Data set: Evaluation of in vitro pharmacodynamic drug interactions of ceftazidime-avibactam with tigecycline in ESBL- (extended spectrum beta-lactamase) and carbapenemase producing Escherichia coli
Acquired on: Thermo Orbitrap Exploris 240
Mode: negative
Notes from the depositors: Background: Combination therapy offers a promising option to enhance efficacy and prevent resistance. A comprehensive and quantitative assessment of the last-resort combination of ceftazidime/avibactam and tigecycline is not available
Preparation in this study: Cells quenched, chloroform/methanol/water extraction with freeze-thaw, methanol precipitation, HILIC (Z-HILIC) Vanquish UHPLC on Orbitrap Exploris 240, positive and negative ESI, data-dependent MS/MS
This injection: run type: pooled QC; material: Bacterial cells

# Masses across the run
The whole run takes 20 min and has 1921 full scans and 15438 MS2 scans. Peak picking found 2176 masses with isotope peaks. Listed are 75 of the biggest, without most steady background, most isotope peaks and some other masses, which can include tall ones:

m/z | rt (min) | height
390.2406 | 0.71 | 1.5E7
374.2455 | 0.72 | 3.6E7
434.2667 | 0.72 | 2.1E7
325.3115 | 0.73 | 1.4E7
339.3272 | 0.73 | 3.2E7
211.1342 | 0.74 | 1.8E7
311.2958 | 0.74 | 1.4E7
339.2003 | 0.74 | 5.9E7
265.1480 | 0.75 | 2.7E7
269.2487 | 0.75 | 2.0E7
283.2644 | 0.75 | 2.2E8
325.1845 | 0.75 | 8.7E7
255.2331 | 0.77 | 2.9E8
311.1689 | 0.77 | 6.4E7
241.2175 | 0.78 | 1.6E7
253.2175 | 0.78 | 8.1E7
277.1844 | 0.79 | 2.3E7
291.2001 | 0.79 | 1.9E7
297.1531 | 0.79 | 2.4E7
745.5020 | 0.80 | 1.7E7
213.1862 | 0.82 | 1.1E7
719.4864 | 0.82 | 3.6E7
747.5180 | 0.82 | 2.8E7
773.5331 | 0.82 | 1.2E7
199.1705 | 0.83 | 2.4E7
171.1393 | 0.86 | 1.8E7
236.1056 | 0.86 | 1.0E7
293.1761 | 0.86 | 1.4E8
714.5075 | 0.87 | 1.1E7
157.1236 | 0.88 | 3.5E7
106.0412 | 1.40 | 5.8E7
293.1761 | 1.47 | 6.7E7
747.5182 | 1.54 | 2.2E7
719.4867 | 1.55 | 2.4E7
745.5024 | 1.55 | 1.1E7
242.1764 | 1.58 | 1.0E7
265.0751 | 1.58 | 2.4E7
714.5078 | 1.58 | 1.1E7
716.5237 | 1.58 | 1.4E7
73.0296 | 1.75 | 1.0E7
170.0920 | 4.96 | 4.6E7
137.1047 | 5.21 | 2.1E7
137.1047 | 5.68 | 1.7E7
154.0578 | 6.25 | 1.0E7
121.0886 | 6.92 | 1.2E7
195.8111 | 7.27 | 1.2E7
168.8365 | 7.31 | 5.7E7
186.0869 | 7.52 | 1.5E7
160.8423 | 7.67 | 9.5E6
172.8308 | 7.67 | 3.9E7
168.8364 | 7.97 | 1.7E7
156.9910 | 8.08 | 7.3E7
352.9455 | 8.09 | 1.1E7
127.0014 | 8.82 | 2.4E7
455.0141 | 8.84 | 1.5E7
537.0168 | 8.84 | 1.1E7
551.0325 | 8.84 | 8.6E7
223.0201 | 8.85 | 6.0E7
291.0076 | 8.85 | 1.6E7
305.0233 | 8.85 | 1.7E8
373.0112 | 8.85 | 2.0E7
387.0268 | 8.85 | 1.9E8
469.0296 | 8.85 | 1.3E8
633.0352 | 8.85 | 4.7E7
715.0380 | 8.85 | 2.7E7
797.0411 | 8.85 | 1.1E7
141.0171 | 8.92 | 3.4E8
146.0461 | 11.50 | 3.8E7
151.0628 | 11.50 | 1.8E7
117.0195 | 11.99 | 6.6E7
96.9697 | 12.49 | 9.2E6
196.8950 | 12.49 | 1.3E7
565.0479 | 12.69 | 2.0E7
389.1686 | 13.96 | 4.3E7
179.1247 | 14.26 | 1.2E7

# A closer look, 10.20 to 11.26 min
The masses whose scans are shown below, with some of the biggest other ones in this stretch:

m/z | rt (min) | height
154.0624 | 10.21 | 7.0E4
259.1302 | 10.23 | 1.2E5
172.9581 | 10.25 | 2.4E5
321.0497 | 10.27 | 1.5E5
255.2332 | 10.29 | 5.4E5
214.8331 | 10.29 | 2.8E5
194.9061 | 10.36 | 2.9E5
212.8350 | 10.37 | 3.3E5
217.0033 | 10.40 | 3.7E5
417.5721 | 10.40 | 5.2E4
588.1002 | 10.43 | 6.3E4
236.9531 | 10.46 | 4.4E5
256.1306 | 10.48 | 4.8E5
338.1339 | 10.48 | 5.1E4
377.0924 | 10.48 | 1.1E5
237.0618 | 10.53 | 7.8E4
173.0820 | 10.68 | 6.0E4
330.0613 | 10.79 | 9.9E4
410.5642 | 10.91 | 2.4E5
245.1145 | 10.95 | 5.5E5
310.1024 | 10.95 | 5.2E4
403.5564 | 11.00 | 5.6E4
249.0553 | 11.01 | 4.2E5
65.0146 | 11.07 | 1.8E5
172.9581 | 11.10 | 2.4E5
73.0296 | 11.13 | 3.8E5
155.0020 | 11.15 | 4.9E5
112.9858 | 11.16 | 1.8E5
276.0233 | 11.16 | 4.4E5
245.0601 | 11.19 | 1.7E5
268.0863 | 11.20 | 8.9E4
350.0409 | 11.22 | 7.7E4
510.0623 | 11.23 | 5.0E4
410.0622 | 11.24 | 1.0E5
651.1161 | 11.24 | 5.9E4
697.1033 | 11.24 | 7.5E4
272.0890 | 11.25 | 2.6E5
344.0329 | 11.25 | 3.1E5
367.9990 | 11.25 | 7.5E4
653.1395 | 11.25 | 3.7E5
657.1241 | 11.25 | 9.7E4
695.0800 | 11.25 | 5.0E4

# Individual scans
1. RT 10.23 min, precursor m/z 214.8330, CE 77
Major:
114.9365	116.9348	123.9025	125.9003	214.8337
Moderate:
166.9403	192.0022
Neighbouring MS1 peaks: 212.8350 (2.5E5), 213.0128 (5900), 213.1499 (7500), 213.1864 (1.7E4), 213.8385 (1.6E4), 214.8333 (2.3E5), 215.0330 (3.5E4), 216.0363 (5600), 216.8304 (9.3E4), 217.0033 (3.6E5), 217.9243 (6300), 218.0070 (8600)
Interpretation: Likely inorganic or metal-containing ion. Confidence 0.80.

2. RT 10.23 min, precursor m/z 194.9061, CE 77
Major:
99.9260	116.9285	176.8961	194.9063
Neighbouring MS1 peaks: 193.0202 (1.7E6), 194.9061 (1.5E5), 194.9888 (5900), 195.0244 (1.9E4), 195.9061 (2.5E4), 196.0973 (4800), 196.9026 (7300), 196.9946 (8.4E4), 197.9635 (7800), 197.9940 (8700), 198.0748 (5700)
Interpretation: Likely inorganic or metal-containing ion. Confidence 0.80.

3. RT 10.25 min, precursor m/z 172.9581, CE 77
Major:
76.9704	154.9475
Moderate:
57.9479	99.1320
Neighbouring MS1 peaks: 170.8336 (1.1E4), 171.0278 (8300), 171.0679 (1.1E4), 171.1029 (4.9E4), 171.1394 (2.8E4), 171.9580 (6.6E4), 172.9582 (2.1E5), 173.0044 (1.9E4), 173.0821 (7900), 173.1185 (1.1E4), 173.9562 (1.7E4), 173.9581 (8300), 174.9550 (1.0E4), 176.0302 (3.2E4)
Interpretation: Likely inorganic or metal-containing ion. Confidence 0.65.

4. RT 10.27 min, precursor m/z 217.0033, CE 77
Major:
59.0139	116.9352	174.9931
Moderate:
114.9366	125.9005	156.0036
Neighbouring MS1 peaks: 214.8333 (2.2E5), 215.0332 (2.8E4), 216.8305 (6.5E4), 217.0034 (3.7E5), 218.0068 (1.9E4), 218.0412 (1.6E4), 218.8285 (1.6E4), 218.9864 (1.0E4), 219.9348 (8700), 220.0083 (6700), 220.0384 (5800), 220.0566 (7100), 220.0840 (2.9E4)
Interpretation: Mass differences fit C2H2O to 174.9931. Ranked ion formulas (unconfirmed): C4H11O6P2-, score 0.28.

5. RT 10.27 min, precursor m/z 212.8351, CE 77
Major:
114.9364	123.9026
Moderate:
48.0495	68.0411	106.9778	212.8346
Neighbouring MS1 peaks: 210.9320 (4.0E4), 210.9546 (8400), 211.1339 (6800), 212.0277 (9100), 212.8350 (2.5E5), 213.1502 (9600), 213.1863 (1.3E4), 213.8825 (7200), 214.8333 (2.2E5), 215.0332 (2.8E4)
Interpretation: Likely inorganic or metal-containing ion. Confidence 0.65.

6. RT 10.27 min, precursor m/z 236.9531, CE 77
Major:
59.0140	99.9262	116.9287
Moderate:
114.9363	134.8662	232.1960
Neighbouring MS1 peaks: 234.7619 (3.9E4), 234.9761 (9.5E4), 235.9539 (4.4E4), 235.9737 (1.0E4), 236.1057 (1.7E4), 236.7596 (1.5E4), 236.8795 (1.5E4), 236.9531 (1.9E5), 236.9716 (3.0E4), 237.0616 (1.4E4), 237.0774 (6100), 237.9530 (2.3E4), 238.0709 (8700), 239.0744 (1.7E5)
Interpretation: Likely inorganic or metal-containing ion. This scan alone may not settle the call. Confidence 0.78.

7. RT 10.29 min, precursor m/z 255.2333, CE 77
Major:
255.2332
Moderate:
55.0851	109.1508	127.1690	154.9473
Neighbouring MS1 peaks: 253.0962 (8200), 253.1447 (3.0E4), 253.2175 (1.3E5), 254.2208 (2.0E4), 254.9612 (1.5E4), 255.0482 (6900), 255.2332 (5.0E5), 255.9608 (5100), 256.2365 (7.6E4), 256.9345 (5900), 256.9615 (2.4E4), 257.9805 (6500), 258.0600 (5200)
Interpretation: Composition C16H31O2-; not identified further.

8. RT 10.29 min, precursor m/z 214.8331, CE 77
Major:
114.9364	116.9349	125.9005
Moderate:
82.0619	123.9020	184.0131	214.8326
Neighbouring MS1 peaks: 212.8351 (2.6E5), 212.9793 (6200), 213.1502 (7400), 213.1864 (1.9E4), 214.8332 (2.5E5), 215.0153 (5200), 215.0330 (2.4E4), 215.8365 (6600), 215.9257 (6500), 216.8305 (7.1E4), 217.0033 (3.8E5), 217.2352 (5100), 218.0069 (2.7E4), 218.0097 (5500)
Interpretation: Likely inorganic or metal-containing ion. Confidence 0.80.

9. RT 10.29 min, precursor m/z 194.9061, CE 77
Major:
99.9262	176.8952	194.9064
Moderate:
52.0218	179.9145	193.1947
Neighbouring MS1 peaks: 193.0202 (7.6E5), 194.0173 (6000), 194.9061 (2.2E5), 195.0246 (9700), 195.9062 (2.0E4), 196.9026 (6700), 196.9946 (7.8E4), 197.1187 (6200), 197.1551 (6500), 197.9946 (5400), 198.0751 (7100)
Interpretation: Likely inorganic or metal-containing ion. Confidence 0.65.

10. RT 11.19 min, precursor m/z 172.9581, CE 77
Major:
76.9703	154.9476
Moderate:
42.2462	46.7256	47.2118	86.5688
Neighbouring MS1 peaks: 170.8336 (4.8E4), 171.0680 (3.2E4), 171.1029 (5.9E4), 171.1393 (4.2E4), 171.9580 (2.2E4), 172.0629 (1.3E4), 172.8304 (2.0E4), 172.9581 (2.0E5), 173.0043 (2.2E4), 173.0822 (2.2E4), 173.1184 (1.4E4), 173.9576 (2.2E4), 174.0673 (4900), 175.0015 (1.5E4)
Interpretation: Ion formula probably C2H5O5S2-. This scan alone may not settle the call. Confidence 0.87.
Assigned peaks: 76.9703: CHO2S- (loss of CH4O3S); 154.9476: C2H3O4S2- (loss of H2O)

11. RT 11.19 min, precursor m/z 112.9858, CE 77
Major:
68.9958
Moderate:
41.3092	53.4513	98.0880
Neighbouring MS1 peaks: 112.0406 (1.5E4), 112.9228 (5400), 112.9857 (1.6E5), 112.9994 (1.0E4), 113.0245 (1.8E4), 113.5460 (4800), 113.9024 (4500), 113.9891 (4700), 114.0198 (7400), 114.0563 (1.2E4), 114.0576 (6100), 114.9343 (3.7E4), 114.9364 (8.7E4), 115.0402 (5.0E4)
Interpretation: Likely Trifluoroacetic acid, O=C(O)C(F)(F)F (C2HF3O2, [M-H]-). Confidence 0.77. Class: Carboxylic acids and derivatives. This scan alone may not settle the call.
Chance of each structure for C2HF3O2 [M-H]-: Trifluoroacetic acid, O=C(O)C(F)(F)F: 77%; none of these: 23%
Assigned peaks: 68.9958: CF3- (loss of CO2)

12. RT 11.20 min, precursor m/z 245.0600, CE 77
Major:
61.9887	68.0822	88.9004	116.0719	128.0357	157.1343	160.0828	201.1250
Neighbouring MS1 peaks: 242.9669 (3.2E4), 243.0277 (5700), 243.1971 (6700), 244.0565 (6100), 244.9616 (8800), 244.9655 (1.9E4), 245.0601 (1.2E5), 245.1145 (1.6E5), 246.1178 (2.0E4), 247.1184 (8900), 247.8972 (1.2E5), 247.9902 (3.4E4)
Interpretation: Unassigned. The spectrum may be mixed.

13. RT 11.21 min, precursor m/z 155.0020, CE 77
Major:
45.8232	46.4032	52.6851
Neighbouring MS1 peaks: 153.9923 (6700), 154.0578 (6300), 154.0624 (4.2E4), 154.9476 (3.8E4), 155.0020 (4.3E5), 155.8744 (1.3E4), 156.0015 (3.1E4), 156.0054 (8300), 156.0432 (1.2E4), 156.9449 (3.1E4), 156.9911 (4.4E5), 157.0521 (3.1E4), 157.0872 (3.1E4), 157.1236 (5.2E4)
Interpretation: Ion formula probably C3H7O5S-. This scan alone may not settle the call.

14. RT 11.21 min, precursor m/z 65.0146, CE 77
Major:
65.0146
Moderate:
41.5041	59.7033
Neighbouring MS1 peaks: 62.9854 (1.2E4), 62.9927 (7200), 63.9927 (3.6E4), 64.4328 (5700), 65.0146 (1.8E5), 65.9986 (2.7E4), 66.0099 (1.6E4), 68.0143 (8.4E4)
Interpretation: Ion formula probably C3HN2-. This scan alone may not settle the call.

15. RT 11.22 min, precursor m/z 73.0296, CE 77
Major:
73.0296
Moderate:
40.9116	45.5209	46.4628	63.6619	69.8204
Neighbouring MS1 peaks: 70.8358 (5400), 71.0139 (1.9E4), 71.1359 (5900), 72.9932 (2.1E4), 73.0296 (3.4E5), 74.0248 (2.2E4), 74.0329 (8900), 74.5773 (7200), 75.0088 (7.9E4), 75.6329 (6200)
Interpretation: Ion formula probably C3H5O2-. This scan alone may not settle the call.

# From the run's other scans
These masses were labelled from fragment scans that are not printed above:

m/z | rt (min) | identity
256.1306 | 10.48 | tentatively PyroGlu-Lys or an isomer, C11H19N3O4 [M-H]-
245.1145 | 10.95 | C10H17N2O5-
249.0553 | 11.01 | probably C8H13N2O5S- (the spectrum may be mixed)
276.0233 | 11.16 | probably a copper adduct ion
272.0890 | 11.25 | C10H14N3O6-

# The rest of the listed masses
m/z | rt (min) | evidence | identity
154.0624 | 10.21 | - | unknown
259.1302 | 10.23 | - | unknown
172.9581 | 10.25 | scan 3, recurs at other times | probably an inorganic or metal-containing ion (perhaps background, or a peak's tail)
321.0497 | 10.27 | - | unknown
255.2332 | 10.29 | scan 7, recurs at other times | probably C16H31O2- (perhaps background, or a peak's tail)
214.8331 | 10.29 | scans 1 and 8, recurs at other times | probably an inorganic or metal-containing ion (perhaps background, or a peak's tail)
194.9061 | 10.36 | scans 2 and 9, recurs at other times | probably an inorganic or metal-containing ion (perhaps background, or a peak's tail)
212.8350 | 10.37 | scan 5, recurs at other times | probably an inorganic or metal-containing ion (perhaps background, or a peak's tail)
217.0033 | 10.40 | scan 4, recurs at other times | unknown (perhaps background, or a peak's tail)
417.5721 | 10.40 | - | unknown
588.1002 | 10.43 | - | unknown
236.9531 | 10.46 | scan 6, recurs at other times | probably an inorganic or metal-containing ion (perhaps background, or a peak's tail)
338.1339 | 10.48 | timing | probably [M-H+CH3COONa]- of the molecule that gives 256.1306 (tentatively PyroGlu-Lys or an isomer)
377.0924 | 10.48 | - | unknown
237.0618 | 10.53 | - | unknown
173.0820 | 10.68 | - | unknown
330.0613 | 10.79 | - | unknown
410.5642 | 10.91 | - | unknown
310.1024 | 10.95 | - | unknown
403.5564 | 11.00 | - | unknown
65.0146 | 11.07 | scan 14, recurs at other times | tentatively C3HN2- (perhaps background, or a peak's tail)
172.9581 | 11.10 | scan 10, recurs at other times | tentatively C2H5O5S2- (perhaps background, or a peak's tail)
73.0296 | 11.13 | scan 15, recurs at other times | tentatively C3H5O2- (perhaps background, or a peak's tail)
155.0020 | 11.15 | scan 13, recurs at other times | tentatively C3H7O5S- (perhaps background, or a peak's tail)
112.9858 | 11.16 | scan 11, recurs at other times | likely Trifluoroacetic acid, C2HF3O2 [M-H]-, usually a lab contaminant (perhaps background, or a peak's tail)
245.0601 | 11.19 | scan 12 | unknown
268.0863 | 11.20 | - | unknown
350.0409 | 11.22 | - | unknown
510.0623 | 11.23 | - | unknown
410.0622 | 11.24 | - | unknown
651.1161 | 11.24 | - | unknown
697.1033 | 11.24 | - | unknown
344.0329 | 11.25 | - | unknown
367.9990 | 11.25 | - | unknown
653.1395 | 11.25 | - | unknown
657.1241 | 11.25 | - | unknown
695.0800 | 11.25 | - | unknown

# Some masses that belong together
- At 10.48 min, 2 masses probably come from one molecule, tentatively PyroGlu-Lys or an isomer (C11H19N3O4): 256.1306 [M-H]- and 338.1339 [M-H+CH3COONa]-.